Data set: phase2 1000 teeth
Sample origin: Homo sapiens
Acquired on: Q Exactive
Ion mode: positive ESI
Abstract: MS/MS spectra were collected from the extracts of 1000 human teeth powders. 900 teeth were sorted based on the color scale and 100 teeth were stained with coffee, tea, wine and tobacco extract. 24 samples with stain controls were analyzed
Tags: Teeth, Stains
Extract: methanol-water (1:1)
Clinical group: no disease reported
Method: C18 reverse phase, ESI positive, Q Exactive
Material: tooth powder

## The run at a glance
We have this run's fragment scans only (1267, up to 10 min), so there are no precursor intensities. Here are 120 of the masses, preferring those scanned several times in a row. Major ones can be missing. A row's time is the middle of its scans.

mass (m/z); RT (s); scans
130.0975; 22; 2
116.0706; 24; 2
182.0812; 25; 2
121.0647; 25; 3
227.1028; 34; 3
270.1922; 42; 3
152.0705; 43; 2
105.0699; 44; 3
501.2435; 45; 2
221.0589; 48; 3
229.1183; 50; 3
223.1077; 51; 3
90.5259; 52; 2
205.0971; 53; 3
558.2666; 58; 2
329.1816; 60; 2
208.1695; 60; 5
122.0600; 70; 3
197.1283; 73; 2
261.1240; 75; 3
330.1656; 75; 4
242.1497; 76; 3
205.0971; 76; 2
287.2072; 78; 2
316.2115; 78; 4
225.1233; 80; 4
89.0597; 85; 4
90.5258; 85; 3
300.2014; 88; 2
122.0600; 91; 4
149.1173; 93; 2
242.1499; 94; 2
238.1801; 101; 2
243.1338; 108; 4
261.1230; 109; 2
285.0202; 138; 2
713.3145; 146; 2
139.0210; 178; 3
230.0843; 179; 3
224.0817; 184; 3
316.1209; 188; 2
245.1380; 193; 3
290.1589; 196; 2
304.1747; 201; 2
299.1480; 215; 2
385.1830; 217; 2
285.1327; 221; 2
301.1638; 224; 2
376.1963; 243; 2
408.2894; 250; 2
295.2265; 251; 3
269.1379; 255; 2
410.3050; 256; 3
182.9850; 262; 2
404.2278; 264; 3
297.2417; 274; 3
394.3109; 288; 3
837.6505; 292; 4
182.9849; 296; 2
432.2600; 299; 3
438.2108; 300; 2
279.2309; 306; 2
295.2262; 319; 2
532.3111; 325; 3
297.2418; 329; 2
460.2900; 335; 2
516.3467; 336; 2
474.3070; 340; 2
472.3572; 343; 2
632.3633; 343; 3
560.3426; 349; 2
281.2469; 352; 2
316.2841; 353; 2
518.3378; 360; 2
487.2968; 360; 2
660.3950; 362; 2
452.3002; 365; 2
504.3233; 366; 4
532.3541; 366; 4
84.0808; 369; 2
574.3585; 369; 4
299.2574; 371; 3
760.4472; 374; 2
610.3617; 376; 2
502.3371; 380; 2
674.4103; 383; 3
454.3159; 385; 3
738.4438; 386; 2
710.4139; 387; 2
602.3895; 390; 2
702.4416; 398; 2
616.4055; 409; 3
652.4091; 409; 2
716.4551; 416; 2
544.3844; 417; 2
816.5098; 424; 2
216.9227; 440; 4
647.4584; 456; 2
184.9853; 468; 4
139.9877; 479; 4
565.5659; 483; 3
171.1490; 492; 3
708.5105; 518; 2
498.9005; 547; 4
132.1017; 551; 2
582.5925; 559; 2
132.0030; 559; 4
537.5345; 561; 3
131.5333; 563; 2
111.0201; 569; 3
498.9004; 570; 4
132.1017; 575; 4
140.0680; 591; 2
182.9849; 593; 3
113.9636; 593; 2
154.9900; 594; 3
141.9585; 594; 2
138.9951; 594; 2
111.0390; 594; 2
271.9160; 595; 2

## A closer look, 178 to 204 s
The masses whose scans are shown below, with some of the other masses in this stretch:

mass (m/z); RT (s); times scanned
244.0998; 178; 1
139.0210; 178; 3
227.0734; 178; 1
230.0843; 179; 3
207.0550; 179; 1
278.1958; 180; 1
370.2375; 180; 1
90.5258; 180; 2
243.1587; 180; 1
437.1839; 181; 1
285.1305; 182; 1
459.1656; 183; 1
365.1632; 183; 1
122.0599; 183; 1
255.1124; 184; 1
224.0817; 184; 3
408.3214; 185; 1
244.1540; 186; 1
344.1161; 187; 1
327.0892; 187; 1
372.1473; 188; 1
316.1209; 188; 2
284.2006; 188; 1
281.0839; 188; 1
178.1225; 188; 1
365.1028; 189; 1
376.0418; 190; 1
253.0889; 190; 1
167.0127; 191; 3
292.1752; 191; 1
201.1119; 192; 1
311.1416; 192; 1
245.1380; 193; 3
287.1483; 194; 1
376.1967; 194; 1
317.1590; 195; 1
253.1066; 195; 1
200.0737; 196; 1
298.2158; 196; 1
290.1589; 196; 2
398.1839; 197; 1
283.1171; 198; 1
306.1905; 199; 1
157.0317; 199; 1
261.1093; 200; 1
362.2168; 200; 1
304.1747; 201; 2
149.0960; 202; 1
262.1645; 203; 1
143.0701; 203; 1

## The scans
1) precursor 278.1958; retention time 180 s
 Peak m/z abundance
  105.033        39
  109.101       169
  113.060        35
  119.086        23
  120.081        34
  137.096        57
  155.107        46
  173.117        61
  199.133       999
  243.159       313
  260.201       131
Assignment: C13H28NO5+; most likely C13H24O5 as [M+NH4]+. No structure assigned. (p = 0.99). Likely class: Fatty Acyls.
Assigned peaks: m/z 109.101 C8H13+ | m/z 137.096 C9H13O+ | m/z 173.117 C9H17O3+ | m/z 199.133 C11H19O3+ | m/z 243.159 C13H23O4+
Chance of each structure for C13H24O5 [M+NH4]+: O=CCCCCCCCC(=O)OCCOCCO (in silico), p=0.13 | none of these, p=0.87

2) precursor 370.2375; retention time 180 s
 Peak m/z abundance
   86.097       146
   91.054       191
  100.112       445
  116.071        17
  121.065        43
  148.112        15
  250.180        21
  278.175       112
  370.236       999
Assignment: C23H32NO3+; most likely C23H32NO3 as [M]+. No structure assigned. (p = 0.70).
Assigned peaks: m/z 86.097 C5H12N+ | m/z 91.054 C7H7+ | m/z 100.112 C6H14N+ | m/z 121.065 C8H9O+ | m/z 250.180 C15H24NO2+ | m/z 278.175 C16H24NO3+ | m/z 370.236 C23H32NO3+ (precursor)

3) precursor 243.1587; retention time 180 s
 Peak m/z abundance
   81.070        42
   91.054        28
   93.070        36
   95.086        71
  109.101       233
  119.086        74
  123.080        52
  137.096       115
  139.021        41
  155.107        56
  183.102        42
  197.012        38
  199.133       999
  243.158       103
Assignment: Appears at about the same time as scan 1, and the two masses fit one molecule, C13H24O5, as [M+NH4]+ there and [M+H-H2O]+ here. So this ion is probably C13H23O4+.
Assigned peaks: m/z 81.070 C6H9+ | m/z 95.086 C7H11+ | m/z 109.101 C8H13+ | m/z 119.086 C9H11+ | m/z 123.080 C8H11O+ | m/z 137.096 C9H13O+ | m/z 155.107 C9H15O2+ | m/z 183.102 C10H15O3+ | m/z 199.133 C11H19O3+ | m/z 243.158 C13H23O4+ (precursor)
Chance of each structure for C13H22O4 [M+H]+: ethenyl 8-(1,3-dioxolan-2-yl)octanoate, C=COC(=O)CCCCCCCC1OCCO1, p=0.26 | C=COCCOC(=O)CCCCCCCC=O (in silico), p=0.07 | O=C1CCCCCCC=COCCOCCO1 (in silico), p=0.04 | none of these, p=0.63

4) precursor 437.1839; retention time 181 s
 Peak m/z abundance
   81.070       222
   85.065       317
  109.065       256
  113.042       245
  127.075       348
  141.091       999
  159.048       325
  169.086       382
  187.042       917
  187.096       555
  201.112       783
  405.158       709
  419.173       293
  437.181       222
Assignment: Mass differences fit H2O to 419.173, CH4O to 405.158. Fragments with one fitting formula: 141.091 C8H13O2+, 127.075 C7H11O2+, 109.065 C7H9O+, 85.065 C5H9O+, 81.070 C6H9+. Candidate ion formulas, none certain: C19H33O9S+ 0.24. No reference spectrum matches.

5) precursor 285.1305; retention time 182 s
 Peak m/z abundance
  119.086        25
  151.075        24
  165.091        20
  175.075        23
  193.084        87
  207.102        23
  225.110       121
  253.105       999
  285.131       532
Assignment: C12H22NaO6+; most likely C12H22O6 as [M+Na]+. No structure assigned. (p = 0.71).
Assigned peaks: m/z 193.084 C9H14NaO3+ | m/z 225.110 C10H18NaO4+ | m/z 253.105 C11H18NaO5+ | m/z 285.131 C12H22NaO6+ (precursor)

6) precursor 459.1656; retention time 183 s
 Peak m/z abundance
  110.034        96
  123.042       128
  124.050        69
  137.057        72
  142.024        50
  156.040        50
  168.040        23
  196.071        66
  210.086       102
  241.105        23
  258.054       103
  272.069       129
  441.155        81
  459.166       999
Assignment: Mass differences fit H2O to 441.155. Fragments with one fitting formula: 168.040 C6H6N3O3+. Candidate ion formulas, none certain: C17H27N6O7S+ 0.17. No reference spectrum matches.

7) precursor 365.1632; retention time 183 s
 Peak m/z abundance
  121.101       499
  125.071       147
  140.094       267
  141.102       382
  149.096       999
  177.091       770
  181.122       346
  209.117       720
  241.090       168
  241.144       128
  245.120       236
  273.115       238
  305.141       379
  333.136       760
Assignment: Mass differences fit CH4O to 333.136. Fragments with one fitting formula: 149.096 C10H13O+, 141.102 C7H13N2O+, 125.071 C6H9N2O+, 121.101 C9H13+. No formula scored well. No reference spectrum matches.

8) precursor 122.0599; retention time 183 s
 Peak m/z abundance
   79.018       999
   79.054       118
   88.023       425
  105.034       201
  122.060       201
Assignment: The ion is C7H8NO+. (p = 1.00).
Assigned peaks: m/z 79.018 C5H3O+ | m/z 79.054 C6H7+ | m/z 105.034 C7H5O+ | m/z 122.060 C7H8NO+ (precursor)

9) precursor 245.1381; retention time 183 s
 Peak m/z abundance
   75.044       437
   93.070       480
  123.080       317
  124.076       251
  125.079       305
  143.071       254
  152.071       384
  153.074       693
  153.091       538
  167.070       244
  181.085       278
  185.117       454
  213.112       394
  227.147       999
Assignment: C12H21O5+; most likely C12H20O5 as [M+H]+. No structure assigned. This scan alone may not settle the call. (p = 0.85).
Assigned peaks: m/z 75.044 C3H7O2+ | m/z 93.070 C7H9+ | m/z 123.080 C8H11O+ | m/z 143.071 C7H11O3+ | m/z 153.091 C9H13O2+ | m/z 167.070 C9H11O3+ | m/z 181.085 C10H13O3+ | m/z 185.117 C10H17O3+ | m/z 213.112 C11H17O4+

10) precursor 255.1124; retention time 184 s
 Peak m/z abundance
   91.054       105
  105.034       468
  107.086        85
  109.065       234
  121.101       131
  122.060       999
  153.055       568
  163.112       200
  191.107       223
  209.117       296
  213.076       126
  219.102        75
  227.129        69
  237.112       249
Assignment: C15H15N2O2+; most likely C15H14N2O2 as [M+H]+. No structure assigned. (p = 0.70).
Assigned peaks: m/z 91.054 C7H7+ | m/z 105.034 C7H5O+ | m/z 107.086 C8H11+ | m/z 109.065 C7H9O+ | m/z 122.060 C7H8NO+
Chance of each structure for C15H14N2O2 [M+H]+: N-(benzamidomethyl)benzamide, O=C(NCNC(=O)c1ccccc1)c1ccccc1, p=0.31 | N-(benzylcarbamoyl)benzamide, O=C(NCc1ccccc1)NC(=O)c1ccccc1, p=0.04 | none of these, p=0.65

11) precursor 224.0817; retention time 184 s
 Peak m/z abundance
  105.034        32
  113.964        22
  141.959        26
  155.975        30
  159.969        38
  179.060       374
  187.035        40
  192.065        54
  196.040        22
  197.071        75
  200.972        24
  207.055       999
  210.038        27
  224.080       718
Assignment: Likely phenazine-1-carboxamide, NC(=O)c1cccc2nc3ccccc3nc12 (C13H9N3O, [M+H]+). (p = 0.86). Likely class: Diazanaphthalenes.
Assigned peaks: m/z 179.060 C12H7N2+ | m/z 197.071 C12H9N2O+ | m/z 207.055 C13H7N2O+ | m/z 224.080 C13H10N3O+ (precursor)
Chance of each structure for C13H9N3O [M+H]+: phenazine-1-carboxamide, NC(=O)c1cccc2nc3ccccc3nc12, p=0.86 | none of these, p=0.14

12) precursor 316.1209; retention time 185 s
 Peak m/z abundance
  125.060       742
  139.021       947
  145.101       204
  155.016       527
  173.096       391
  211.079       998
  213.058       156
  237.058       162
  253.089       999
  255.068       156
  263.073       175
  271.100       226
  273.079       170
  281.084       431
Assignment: The ion is C14H22NO5S+. (p = 0.90).
Assigned peaks: m/z 125.060 C7H9O2+ | m/z 139.021 C7H7OS+ | m/z 145.101 C11H13+ | m/z 155.016 C7H7O2S+ | m/z 173.096 C12H13O+ | m/z 211.079 C11H15O2S+ | m/z 213.058 C10H13O3S+ | m/z 237.058 C12H13O3S+ | m/z 253.089 C13H17O3S+ | m/z 255.068 C12H15O4S+ | m/z 263.073 C14H15O3S+ | m/z 271.100 C13H19O4S+ | m/z 273.079 C12H17O5S+ | m/z 281.084 C14H17O4S+

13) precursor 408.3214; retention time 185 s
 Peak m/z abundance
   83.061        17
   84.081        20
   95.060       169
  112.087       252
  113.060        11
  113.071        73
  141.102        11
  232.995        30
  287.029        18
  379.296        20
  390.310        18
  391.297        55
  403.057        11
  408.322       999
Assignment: C23H42N3O3+; most likely C23H41N3O3 as [M+H]+. No structure assigned. (p = 0.80). Likely class: Fatty Acyls.
Assigned peaks: m/z 83.061 C4H7N2+ | m/z 84.081 C5H10N+ | m/z 95.060 C5H7N2+ | m/z 112.087 C5H10N3+ | m/z 113.060 C6H9O2+ | m/z 113.071 C5H9N2O+ | m/z 141.102 C7H13N2O+ | m/z 379.296 C22H39N2O3+ | m/z 390.310 C23H40N3O2+ | m/z 391.297 C23H39N2O3+ | m/z 408.322 C23H42N3O3+ (precursor)
Chance of each structure for C23H41N3O3 [M+H]+: O=C(O)CCCCCCCCCCCCCCCCC(=O)NCCc1cnc[nH]1 (in silico), p=0.11 | CCCCCCCCCCCCCCCCC(=O)NC(Cc1ncc[nH]1)C(=O)O, p=0.09 | 2-(heptadecanoylamino)-3-(1H-imidazol-5-yl)propanoic acid, CCCCCCCCCCCCCCCCC(=O)NC(Cc1cnc[nH]1)C(=O)O (in silico), p=0.03 | none of these, p=0.77

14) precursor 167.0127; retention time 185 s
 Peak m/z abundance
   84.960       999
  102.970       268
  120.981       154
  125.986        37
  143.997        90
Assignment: Likely inorganic or metal-containing ion. (p = 0.80)

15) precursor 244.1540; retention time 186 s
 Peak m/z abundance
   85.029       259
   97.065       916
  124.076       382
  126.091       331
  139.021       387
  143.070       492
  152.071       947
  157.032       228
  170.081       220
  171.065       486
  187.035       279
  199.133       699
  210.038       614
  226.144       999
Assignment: The ion is C12H22NO4+. (p = 0.99).
Assigned peaks: m/z 85.029 C4H5O2+ | m/z 97.065 C6H9O+ | m/z 124.076 C7H10NO+ | m/z 126.091 C7H12NO+ | m/z 143.070 C7H11O3+ | m/z 170.081 C8H12NO3+ | m/z 171.065 C8H11O4+ | m/z 199.133 C11H19O3+ | m/z 226.144 C12H20NO3+

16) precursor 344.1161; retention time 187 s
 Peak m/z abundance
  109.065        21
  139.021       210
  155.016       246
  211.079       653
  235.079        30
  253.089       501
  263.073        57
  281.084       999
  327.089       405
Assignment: Ion formula probably C15H22NO6S+. (p = 0.51).
Assigned peaks: m/z 139.021 C7H7OS+ | m/z 155.016 C7H7O2S+ | m/z 211.079 C11H15O2S+ | m/z 253.089 C13H17O3S+ | m/z 263.073 C14H15O3S+ | m/z 281.084 C14H17O4S+ | m/z 327.089 C15H19O6S+

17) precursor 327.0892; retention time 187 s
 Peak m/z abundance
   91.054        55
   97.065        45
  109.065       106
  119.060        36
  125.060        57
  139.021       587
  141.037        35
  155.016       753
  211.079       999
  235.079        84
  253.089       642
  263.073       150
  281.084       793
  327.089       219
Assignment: Ion formula probably C15H19O6S+. (p = 0.79).
Assigned peaks: m/z 91.054 C7H7+ | m/z 97.065 C6H9O+ | m/z 109.065 C7H9O+ | m/z 125.060 C7H9O2+ | m/z 139.021 C7H7OS+ | m/z 155.016 C7H7O2S+ | m/z 211.079 C11H15O2S+ | m/z 235.079 C13H15O2S+ | m/z 253.089 C13H17O3S+ | m/z 263.073 C14H15O3S+ | m/z 281.084 C14H17O4S+ | m/z 327.089 C15H19O6S+ (precursor)

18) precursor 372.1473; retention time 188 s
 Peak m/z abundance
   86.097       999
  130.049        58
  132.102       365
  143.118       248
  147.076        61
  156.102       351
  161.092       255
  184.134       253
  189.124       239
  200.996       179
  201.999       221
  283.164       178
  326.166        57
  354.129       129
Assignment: Fragments with one fitting formula: 161.092 C6H13N2O3+, 156.102 C8H14NO2+, 147.076 C5H11N2O3+, 143.118 C7H15N2O+, 132.102 C6H14NO2+, 130.049 C5H8NO3+, 86.097 C5H12N+. Possible markers: 86.097 (leucine or isoleucine immonium). No formula scored well. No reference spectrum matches.

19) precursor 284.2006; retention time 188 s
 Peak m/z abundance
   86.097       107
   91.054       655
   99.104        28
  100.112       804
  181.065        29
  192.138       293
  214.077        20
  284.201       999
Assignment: [M]+ of C19H26NO; best candidate, uncertain: benzyl-diethyl-(2-phenoxyethyl)azanium, CC[N+](CC)(CCOc1ccccc1)Cc1ccccc1. (p = 0.67).
Assigned peaks: m/z 86.097 C5H12N+ | m/z 91.054 C7H7+ | m/z 100.112 C6H14N+ | m/z 192.138 C12H18NO+ | m/z 284.201 C19H26NO+ (precursor)
Chance of each structure for C19H26NO [M]+: benzyl-diethyl-(2-phenoxyethyl)azanium, CC[N+](CC)(CCOc1ccccc1)Cc1ccccc1, p=0.67 | none of these, p=0.33

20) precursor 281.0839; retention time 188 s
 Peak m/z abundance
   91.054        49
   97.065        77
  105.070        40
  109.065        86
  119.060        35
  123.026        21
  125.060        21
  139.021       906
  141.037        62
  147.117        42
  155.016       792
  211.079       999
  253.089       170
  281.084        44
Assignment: Ion formula probably C14H17O4S+. (p = 0.89). Likely class: Benzene and substituted derivatives.
Assigned peaks: m/z 91.054 C7H7+ | m/z 97.065 C6H9O+ | m/z 105.070 C8H9+ | m/z 109.065 C7H9O+ | m/z 139.021 C7H7OS+ | m/z 141.037 C7H9OS+ | m/z 147.117 C11H15+ | m/z 155.016 C7H7O2S+ | m/z 211.079 C11H15O2S+ | m/z 253.089 C13H17O3S+ | m/z 281.084 C14H17O4S+ (precursor)

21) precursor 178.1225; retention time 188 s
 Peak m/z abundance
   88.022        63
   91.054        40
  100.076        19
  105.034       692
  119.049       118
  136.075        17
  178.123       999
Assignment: The ion is C11H16NO+. (p = 1.00).
Assigned peaks: m/z 91.054 C7H7+ | m/z 105.034 C7H5O+ | m/z 119.049 C8H7O+ | m/z 178.123 C11H16NO+ (precursor)

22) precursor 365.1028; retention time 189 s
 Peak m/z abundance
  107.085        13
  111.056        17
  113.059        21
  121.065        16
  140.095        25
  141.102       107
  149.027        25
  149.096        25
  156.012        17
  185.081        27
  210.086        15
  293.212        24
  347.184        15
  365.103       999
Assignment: Fragments with one fitting formula: 149.096 C10H13O+, 121.065 C8H9O+, 111.056 C5H7N2O+, 107.085 C8H11+. Candidate ion formulas, none certain: C14H17N6O4S+ 0.12. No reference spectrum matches.

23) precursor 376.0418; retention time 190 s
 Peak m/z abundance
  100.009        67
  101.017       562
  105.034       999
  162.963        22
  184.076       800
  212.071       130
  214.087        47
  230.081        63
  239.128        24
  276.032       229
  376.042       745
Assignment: Formula only (level 4): C16H13N3O4S2, [M+H]+.
Assigned peaks: m/z 101.017 C3H5N2S+ | m/z 105.034 C7H5O+ | m/z 212.071 C13H10NO2+ | m/z 214.087 C13H12NO2+ | m/z 230.081 C13H12NO3+ | m/z 276.032 C13H10NO4S+ | m/z 376.042 C16H14N3O4S2+ (precursor)

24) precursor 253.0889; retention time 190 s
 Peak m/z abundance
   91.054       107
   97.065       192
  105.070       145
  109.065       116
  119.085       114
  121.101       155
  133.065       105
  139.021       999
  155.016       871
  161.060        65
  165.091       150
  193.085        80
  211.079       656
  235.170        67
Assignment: C13H17O3S+; most likely C13H16O3S as [M+H]+. No structure assigned. (p = 0.81). Likely class: Benzene and substituted derivatives.
Assigned peaks: m/z 91.054 C7H7+ | m/z 97.065 C6H9O+ | m/z 105.070 C8H9+ | m/z 109.065 C7H9O+ | m/z 119.085 C9H11+ | m/z 121.101 C9H13+ | m/z 133.065 C9H9O+ | m/z 139.021 C7H7OS+ | m/z 155.016 C7H7O2S+ | m/z 161.060 C10H9O2+ | m/z 165.091 C10H13O2+ | m/z 193.085 C11H13O3+ | m/z 211.079 C11H15O2S+

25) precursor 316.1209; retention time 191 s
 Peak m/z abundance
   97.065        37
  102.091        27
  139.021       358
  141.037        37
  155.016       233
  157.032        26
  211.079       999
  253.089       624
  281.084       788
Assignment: Ion formula probably C14H22NO5S+. (p = 0.80).
Assigned peaks: m/z 139.021 C7H7OS+ | m/z 155.016 C7H7O2S+ | m/z 211.079 C11H15O2S+ | m/z 253.089 C13H17O3S+ | m/z 281.084 C14H17O4S+

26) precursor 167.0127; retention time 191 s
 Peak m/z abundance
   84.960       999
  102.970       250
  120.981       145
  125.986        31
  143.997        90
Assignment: Likely inorganic or metal-containing ion. (p = 0.80)

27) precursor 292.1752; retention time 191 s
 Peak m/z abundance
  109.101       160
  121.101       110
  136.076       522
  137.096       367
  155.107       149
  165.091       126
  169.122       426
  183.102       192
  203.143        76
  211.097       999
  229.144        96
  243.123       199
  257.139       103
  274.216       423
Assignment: Ion formula probably C13H26NO6+. (p = 0.83).
Assigned peaks: m/z 109.101 C8H13+ | m/z 121.101 C9H13+ | m/z 137.096 C9H13O+ | m/z 155.107 C9H15O2+ | m/z 165.091 C10H13O2+ | m/z 169.122 C10H17O2+ | m/z 183.102 C10H15O3+ | m/z 211.097 C11H15O4+ | m/z 229.144 C12H21O4+ | m/z 243.123 C12H19O5+ | m/z 257.139 C13H21O5+

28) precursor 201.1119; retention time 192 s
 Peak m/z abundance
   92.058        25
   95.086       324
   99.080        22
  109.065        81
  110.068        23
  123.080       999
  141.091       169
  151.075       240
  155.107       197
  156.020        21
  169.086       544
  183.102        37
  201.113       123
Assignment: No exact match. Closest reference: Cantharidin, CC12C(=O)OC(=O)C1(C)C1CCC2O1 ([M+H]+ 197.0808), shifted by +4.0313 (+H4). Likely C10H16O4, observed as [M+H]+. The scaffold is a hypothesis.
Assigned peaks: m/z 95.086 C7H11+ | m/z 99.080 C6H11O+ | m/z 109.065 C7H9O+ | m/z 123.080 C8H11O+ | m/z 141.091 C8H13O2+ | m/z 151.075 C9H11O2+ | m/z 155.107 C9H15O2+ | m/z 169.086 C9H13O3+ | m/z 183.102 C10H15O3+ | m/z 201.113 C10H17O4+ (precursor)

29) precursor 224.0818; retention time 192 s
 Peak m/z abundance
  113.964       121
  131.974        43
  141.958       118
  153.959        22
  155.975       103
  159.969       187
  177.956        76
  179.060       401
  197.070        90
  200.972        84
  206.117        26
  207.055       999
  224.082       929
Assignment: [M+H]+ of C13H9N3O; best candidate, uncertain: phenazine-1-carboxamide, NC(=O)c1cccc2nc3ccccc3nc12. This scan alone may not settle the call. (p = 0.61).
Assigned peaks: m/z 179.060 C12H7N2+ | m/z 197.070 C12H9N2O+ | m/z 207.055 C13H7N2O+ | m/z 224.082 C13H10N3O+ (precursor)
Chance of each structure for C13H9N3O [M+H]+: phenazine-1-carboxamide, NC(=O)c1cccc2nc3ccccc3nc12, p=0.61 | none of these, p=0.39

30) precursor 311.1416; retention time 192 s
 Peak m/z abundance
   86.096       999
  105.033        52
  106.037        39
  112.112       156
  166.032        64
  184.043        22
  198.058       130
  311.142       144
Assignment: Candidate ion formulas, none certain: C15H23N2O3S+ 0.82. Top candidate: [M+H]+ of C15H22N2O3S. Assuming C15H23N2O3S+: fragment formulas: 198.058 C9H12NO2S+, 166.032 C8H8NOS+, 112.112 C7H14N+, 105.033 C7H5O+, 86.096 C5H12N+. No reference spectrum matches.

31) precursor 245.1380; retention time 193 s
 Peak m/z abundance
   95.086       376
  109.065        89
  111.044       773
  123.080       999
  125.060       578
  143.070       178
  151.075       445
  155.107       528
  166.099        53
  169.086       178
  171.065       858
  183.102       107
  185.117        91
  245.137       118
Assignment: The ion is C12H21O5+. (p = 0.91).
Assigned peaks: m/z 95.086 C7H11+ | m/z 109.065 C7H9O+ | m/z 111.044 C6H7O2+ | m/z 123.080 C8H11O+ | m/z 125.060 C7H9O2+ | m/z 143.070 C7H11O3+ | m/z 151.075 C9H11O2+ | m/z 155.107 C9H15O2+ | m/z 169.086 C9H13O3+ | m/z 171.065 C8H11O4+ | m/z 183.102 C10H15O3+ | m/z 185.117 C10H17O3+ | m/z 245.137 C12H21O5+ (precursor)
Chance of each structure for C12H20O5 [M+H]+: C=CCOC1C(C(C)O)OC2OC(C)(C)OC21, p=0.10 | C=CCOC1OC(C)C(O)C2OC(C)(C)OC12, p=0.07 | COCOC1CC(C(=O)OC)C1(C)CC(C)=O, p=0.06 | none of these, p=0.77

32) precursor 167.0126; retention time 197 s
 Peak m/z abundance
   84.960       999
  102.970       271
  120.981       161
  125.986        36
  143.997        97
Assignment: Likely inorganic or metal-containing ion. (p = 0.80)

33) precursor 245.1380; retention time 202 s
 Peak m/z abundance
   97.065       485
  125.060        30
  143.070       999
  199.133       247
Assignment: C12H21O5+; most likely C12H20O5 as [M+H]+. No structure assigned. (p = 0.86).
Assigned peaks: m/z 97.065 C6H9O+ | m/z 143.070 C7H11O3+ | m/z 199.133 C11H19O3+

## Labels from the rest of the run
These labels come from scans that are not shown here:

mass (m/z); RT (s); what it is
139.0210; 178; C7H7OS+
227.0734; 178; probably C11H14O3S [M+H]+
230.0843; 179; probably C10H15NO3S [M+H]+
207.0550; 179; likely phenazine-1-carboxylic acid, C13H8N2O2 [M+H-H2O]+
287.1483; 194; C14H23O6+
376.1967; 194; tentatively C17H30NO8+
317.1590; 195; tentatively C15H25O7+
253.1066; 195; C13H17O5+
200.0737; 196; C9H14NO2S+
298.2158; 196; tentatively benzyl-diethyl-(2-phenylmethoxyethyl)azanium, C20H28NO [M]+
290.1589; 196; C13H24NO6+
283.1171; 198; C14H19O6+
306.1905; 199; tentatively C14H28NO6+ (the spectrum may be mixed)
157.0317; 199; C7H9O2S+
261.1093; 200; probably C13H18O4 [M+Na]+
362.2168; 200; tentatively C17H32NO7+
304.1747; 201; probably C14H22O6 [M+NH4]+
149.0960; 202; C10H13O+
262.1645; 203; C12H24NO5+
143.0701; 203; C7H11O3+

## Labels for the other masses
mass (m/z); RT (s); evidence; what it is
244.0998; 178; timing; probably [M+NH4]+ of the molecule that gives 227.0734 (C11H14O3S)
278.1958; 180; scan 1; probably C13H24O5 [M+NH4]+
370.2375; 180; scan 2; probably C23H32NO3 [M]+
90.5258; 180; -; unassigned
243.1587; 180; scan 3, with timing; probably [M+H-H2O]+ of the molecule that gives 278.1958 (C13H24O5)
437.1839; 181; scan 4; unassigned
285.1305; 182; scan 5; probably C12H22O6 [M+Na]+
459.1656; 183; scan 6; unassigned
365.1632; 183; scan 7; unassigned
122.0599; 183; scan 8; C7H8NO+
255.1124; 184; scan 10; probably C15H14N2O2 [M+H]+
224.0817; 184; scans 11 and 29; likely phenazine-1-carboxamide, C13H9N3O [M+H]+
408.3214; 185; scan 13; probably C23H41N3O3 [M+H]+
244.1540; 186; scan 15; C12H22NO4+
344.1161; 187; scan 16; tentatively C15H22NO6S+
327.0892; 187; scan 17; tentatively C15H19O6S+
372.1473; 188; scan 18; unassigned
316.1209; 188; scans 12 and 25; C14H22NO5S+
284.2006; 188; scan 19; tentatively benzyl-diethyl-(2-phenoxyethyl)azanium, C19H26NO [M]+
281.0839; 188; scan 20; tentatively C14H17O4S+
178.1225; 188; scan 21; C11H16NO+
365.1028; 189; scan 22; unassigned
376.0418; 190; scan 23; probably C16H13N3O4S2 [M+H]+
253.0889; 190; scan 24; probably C13H16O3S [M+H]+
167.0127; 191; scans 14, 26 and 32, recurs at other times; probably an inorganic or metal-containing ion (perhaps background, or a peak's tail)
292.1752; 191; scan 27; tentatively C13H26NO6+
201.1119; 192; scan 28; probably C10H16O4 [M+H]+
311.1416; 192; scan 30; unassigned
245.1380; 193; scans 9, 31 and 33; probably C12H20O5 [M+H]+
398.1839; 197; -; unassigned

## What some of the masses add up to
- At 178 s, 2 masses probably come from one molecule, C11H14O3S: 227.0734 [M+H]+ and 244.0998 [M+NH4]+.
- At 180 s, 2 masses probably come from one molecule, C13H24O5: 278.1958 [M+NH4]+ and 243.1587 [M+H-H2O]+.